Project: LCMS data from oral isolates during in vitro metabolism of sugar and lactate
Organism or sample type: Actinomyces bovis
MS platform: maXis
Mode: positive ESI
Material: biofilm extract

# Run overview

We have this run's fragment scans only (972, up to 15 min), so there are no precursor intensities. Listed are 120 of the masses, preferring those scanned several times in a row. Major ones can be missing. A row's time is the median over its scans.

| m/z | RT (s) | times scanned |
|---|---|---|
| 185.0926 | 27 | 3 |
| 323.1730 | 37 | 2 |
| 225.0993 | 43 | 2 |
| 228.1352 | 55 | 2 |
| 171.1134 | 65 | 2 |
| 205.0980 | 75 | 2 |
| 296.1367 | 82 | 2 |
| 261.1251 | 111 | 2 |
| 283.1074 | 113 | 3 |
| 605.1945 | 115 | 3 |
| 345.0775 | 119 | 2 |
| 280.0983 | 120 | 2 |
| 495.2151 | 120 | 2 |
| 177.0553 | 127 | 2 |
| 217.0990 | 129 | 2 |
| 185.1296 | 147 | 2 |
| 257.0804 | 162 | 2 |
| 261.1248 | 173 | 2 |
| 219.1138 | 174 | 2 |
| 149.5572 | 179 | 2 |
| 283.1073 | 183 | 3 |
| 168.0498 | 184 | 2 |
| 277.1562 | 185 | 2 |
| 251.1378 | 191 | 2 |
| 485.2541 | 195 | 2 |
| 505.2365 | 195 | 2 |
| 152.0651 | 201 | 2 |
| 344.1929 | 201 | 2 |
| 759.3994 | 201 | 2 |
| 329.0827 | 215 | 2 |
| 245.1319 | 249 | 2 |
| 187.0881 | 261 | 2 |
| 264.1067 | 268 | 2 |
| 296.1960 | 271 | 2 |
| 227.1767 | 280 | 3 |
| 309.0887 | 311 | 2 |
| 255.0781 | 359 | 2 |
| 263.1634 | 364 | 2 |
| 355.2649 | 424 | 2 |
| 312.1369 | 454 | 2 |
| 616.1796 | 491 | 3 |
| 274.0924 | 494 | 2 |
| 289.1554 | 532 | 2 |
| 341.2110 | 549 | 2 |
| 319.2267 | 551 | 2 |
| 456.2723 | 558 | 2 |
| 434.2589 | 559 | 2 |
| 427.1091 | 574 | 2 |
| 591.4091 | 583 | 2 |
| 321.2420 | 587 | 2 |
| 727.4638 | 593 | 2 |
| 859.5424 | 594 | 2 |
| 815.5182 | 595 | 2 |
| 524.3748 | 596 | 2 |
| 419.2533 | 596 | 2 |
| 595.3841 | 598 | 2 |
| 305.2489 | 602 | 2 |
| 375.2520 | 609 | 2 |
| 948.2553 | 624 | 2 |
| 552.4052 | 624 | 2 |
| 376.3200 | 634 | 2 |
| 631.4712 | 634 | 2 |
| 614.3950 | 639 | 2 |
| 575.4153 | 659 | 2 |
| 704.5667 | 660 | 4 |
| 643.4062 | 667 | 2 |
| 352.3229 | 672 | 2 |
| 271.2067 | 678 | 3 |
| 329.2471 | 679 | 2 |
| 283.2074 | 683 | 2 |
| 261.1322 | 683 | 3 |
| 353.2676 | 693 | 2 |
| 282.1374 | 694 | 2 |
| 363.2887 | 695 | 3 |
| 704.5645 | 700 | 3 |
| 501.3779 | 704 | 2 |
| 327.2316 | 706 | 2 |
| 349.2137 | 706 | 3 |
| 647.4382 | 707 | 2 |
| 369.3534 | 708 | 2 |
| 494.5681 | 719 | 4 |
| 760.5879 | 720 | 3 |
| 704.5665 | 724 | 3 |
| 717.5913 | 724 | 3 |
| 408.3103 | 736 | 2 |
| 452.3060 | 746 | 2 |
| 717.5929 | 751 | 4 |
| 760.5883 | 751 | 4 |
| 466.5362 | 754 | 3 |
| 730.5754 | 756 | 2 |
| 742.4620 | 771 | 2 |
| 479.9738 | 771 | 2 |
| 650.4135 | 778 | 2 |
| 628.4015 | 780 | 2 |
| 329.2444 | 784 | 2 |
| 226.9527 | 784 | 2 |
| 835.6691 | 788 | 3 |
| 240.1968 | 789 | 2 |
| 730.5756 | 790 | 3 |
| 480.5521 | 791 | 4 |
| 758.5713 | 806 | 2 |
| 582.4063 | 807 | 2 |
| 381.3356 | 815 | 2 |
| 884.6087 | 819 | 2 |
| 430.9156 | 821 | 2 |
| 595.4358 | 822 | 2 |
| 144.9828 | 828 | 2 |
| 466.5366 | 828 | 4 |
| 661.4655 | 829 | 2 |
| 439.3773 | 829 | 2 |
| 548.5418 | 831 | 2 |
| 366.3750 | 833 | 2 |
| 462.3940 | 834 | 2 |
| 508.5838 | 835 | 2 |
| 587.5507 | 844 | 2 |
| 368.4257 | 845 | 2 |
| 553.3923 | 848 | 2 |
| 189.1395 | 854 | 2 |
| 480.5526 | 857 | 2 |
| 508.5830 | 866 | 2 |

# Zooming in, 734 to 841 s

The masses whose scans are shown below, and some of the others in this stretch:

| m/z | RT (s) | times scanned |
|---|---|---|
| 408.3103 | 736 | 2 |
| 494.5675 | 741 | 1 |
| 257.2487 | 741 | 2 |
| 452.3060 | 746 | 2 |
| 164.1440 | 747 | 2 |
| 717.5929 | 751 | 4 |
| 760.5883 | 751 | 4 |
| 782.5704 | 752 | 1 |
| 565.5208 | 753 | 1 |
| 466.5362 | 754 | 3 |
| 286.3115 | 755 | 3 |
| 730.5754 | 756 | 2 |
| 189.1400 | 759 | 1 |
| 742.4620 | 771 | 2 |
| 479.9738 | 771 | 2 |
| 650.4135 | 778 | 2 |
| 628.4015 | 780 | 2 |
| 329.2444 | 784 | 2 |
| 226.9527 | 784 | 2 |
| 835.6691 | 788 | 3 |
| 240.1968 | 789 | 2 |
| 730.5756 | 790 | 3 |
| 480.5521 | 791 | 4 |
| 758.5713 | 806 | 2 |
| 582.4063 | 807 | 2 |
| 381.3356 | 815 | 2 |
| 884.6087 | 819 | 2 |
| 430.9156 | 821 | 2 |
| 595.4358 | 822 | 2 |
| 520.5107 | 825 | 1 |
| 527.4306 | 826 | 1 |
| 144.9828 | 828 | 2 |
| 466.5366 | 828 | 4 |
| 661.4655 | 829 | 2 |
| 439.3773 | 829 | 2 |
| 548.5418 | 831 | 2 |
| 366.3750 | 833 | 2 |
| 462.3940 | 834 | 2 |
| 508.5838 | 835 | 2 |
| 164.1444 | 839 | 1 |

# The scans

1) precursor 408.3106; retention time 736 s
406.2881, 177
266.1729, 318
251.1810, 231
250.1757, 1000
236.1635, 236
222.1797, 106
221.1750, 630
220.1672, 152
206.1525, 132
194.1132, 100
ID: No confident formula. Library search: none.

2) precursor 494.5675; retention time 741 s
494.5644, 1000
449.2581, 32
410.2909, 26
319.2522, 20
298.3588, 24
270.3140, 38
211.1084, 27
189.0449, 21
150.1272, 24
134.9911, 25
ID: Best ion formula, uncertain: C34H72N+.

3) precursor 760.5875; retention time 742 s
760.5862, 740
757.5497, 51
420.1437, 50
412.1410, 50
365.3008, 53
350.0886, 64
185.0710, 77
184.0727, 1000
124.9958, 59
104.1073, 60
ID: Fragments are those of a phosphatidylcholine. Mass fits PC 34:1, C42H82NO8P, as [M+H]+.
Peak assignments:
- 760.5862 = precursor
- 365.3008 = C23H41O3+
- 184.0727 = C5H15NO4P+
- 104.1073 = C5H14NO+

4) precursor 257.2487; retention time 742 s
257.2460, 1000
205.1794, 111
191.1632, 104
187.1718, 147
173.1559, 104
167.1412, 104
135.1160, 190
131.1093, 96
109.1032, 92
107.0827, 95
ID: Best ion formula, uncertain: C16H33O2+.

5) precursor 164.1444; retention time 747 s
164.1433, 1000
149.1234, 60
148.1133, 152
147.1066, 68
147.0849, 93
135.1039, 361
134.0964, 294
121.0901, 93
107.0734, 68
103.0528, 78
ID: Ion C11H18N+, likely [M+H]+ of C11H17N; structure open. (p = 0.76).
Peak assignments:
- 164.1433 = precursor
- 148.1133 = C10H14N+ loss of CH4
- 134.0964 = C9H12N+ loss of C2H6

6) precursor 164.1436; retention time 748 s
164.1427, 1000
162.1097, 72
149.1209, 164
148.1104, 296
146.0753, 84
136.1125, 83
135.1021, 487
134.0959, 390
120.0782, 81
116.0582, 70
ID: Ion C11H18N+, likely [M+H]+ of C11H17N; structure open. (p = 0.95). Likely class: Pyridines and derivatives.
Peak assignments:
- 164.1427 = precursor
- 148.1104 = C10H14N+ loss of CH4
- 136.1125 = C9H14N+ loss of C2H4
- 134.0959 = C9H12N+ loss of C2H6

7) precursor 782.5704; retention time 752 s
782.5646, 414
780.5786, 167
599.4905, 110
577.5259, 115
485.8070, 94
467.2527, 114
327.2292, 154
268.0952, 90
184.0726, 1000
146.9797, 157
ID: Appears at about the same time as scan 3, and together they fit one molecule, C42H82NO8P, as [M+H]+ there and [M+Na]+ here. That would make the ion C42H82NNaO8P+.
Peak assignments:
- 782.5646 = precursor
- 467.2527 = C23H41NaO6P+

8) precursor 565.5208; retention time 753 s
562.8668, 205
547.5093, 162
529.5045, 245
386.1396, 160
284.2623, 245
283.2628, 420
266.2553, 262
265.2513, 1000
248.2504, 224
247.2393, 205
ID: The ion is C36H69O4+.

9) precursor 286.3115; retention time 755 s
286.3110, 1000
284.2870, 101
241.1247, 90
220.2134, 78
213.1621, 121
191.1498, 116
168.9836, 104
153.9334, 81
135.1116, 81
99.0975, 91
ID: Best ion formula, uncertain: C18H40NO+. This scan alone may not settle the call.

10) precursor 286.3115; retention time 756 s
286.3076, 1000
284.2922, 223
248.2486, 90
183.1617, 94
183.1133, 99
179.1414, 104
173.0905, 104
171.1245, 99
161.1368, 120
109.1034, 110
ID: Best ion formula, uncertain: C18H40NO+.

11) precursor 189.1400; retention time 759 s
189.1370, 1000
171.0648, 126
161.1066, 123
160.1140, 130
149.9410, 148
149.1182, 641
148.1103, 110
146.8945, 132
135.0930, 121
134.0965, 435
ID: Ion C12H17N2+, likely [M+H]+ of C12H16N2; structure open. (p = 0.94).
Peak assignments:
- 189.1370 = precursor
- 161.1066 = C10H13N2+ loss of C2H4
- 148.1103 = C10H14N+ loss of C2H3N
- 135.0930 = C8H11N2+ loss of C4H6
- 134.0965 = C9H12N+ loss of C3H5N
Ranked candidates for C12H16N2 [M+H]+:
- 0.43 Ipidacrine, Nc1c2c(nc3c1CCC3)CCCC2
- 0.03 2-(2,3,5,6-tetramethylanilino)acetonitrile, Cc1cc(C)c(C)c(NCC#N)c1C
- 0.54 not listed

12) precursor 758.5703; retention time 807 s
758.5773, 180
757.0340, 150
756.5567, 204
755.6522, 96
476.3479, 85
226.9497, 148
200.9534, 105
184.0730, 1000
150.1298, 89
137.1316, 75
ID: PC 34:2, C42H80NO8P, [M+H]+; phosphatidylcholine by its class-specific fragments. Only the total of carbons and double bonds is known.
Peak assignments:
- 476.3479 = C25H51NO5P+
- 184.0730 = C5H15NO4P+
- 137.1316 = C10H17+

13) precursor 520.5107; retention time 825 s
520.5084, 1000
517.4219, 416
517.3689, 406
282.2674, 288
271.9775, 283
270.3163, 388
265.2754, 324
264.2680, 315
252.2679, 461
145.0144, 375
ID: [M+H-H2O]+ of Cer 18:1;O2/16:0, C34H67NO3 (rule-based lipid annotation).
Peak assignments:
- 520.5084 = precursor
- 270.3163 = C18H40N+
- 264.2680 = C18H34N+
- 252.2679 = C17H34N+

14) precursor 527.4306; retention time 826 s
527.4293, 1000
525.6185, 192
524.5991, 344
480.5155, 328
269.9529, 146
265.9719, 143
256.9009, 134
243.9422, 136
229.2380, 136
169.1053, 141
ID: No confident formula. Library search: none.

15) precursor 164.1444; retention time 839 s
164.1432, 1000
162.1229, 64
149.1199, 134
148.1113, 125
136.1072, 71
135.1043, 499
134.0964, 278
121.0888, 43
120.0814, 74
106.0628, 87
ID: Ion C11H18N+, likely [M+H]+ of C11H17N; structure open. (p = 0.97). Likely class: Pyridines and derivatives.
Peak assignments:
- 164.1432 = precursor
- 148.1113 = C10H14N+ loss of CH4
- 134.0964 = C9H12N+ loss of C2H6
- 120.0814 = C8H10N+ loss of C3H8

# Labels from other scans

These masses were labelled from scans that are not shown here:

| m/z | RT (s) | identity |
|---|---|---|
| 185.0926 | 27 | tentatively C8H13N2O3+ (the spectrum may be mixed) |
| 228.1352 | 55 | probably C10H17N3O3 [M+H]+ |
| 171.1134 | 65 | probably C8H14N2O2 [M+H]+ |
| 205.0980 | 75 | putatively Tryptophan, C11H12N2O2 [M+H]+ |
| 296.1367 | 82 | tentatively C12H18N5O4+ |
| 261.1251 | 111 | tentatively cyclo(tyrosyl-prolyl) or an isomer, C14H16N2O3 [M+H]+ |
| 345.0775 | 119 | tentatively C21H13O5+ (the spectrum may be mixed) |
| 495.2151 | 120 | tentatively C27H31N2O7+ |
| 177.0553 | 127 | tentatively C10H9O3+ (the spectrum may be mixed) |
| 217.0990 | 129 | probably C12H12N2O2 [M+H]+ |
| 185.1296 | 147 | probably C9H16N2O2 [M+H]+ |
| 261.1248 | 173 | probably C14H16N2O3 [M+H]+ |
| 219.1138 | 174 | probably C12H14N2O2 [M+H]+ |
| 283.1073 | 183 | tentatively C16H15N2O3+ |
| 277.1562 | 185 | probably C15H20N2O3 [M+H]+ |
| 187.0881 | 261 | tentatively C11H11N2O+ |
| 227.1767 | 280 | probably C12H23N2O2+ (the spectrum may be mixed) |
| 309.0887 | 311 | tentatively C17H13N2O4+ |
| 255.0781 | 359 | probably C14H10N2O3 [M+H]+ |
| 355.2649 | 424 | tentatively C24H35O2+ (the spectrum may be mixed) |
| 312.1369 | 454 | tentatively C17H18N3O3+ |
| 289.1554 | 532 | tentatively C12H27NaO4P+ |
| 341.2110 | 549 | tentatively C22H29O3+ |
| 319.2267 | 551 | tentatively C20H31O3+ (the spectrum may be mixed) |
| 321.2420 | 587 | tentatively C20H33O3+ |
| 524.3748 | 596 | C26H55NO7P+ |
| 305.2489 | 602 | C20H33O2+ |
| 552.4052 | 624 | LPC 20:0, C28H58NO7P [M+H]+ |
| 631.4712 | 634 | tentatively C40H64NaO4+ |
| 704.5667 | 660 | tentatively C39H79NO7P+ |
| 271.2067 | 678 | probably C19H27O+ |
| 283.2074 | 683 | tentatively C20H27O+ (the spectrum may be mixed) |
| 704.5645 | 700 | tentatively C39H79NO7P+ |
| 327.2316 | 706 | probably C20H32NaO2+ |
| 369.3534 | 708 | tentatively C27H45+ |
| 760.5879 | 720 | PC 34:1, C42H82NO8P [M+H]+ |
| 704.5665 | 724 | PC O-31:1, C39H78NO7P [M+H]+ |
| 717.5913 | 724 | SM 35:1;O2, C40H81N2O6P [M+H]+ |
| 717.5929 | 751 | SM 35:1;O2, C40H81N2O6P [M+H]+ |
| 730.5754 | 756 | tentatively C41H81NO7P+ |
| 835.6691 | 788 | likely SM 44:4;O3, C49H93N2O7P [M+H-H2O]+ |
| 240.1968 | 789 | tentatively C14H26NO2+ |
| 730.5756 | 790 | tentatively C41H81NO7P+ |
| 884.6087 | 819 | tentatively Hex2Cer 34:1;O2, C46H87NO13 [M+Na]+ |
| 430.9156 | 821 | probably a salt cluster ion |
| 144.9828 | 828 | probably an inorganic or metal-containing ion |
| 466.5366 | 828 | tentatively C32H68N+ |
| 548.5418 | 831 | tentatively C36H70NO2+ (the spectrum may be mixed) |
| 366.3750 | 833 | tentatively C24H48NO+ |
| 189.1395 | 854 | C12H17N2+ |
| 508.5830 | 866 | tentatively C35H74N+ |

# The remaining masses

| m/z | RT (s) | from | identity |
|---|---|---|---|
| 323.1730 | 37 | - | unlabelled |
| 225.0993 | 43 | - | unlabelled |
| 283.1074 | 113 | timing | probably [M+Na]+ of the molecule that gives 261.1251 (tentatively cyclo(tyrosyl-prolyl) or an isomer) |
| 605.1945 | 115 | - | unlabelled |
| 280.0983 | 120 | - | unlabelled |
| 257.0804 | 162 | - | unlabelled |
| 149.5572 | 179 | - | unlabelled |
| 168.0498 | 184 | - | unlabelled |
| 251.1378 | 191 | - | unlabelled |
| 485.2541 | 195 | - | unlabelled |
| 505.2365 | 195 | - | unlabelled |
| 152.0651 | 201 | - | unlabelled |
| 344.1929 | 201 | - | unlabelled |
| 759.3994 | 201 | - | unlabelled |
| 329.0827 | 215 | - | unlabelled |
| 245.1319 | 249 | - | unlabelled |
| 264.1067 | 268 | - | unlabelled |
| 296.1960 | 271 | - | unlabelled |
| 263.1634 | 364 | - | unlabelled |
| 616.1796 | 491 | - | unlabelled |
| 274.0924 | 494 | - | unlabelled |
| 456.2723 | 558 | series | probably an ethoxylated polymer, in a series 44.026 Da apart in neutral mass |
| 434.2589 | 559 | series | probably an ethoxylated polymer, in a series 44.026 Da apart in neutral mass |
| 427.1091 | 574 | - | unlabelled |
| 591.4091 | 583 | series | probably an ethoxylated polymer, in a series 44.026 Da apart in neutral mass |
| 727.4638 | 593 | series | probably an ethoxylated polymer, in a series 44.026 Da apart in neutral mass |
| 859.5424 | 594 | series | probably an ethoxylated polymer, in a series 44.026 Da apart in neutral mass |
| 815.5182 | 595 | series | probably an ethoxylated polymer, in a series 44.026 Da apart in neutral mass |
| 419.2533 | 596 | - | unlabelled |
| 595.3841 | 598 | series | probably an ethoxylated polymer, in a series 44.026 Da apart in neutral mass |
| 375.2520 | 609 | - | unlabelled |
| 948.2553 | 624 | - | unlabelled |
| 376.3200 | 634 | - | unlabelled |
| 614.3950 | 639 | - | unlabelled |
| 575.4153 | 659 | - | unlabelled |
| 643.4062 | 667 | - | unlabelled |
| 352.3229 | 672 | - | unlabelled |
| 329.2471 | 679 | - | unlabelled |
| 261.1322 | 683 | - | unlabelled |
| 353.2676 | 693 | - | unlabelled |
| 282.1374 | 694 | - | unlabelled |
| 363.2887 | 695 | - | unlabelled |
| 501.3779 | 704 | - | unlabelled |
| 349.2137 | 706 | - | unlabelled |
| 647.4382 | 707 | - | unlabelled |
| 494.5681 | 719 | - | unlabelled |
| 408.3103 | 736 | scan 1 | unlabelled |
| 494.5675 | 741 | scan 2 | tentatively C34H72N+ |
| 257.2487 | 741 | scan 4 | tentatively C16H33O2+ |
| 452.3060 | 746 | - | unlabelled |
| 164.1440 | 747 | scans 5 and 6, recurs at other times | probably C11H17N [M+H]+ (perhaps background, or a peak's tail) |
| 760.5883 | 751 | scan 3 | PC 34:1, C42H82NO8P [M+H]+ |
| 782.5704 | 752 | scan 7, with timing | probably [M+Na]+ of the molecule that gives 760.5883 (PC 34:1) |
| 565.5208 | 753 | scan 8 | probably C36H69O4+ |
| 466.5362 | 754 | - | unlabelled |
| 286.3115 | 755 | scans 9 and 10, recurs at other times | tentatively C18H40NO+ (perhaps background, or a peak's tail) |
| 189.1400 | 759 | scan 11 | probably C12H16N2 [M+H]+ |
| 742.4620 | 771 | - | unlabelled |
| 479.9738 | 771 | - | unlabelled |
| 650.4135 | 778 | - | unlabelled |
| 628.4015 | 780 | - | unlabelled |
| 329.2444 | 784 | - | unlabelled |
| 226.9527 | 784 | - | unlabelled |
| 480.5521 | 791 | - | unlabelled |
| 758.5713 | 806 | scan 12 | PC 34:2, C42H80NO8P [M+H]+ |
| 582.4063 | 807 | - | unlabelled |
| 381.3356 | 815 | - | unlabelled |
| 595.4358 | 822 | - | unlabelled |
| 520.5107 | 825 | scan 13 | Cer 18:1;O2/16:0, C34H67NO3 [M+H-H2O]+ |
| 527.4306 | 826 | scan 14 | unlabelled |
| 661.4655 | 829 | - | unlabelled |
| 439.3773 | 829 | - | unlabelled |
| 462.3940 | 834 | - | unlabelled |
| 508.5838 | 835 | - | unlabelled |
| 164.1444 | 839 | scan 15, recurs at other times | probably C11H17N [M+H]+ (perhaps background, or a peak's tail) |
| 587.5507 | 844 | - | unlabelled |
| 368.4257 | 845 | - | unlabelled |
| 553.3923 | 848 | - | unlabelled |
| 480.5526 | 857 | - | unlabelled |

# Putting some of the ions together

- At 111 s, 2 masses probably come from one molecule, tentatively cyclo(tyrosyl-prolyl) or an isomer (C14H16N2O3): 261.1251 [M+H]+ and 283.1074 [M+Na]+.
- At 751 s, 2 masses probably come from one molecule, PC 34:1 (C42H82NO8P): 760.5883 [M+H]+ and 782.5704 [M+Na]+.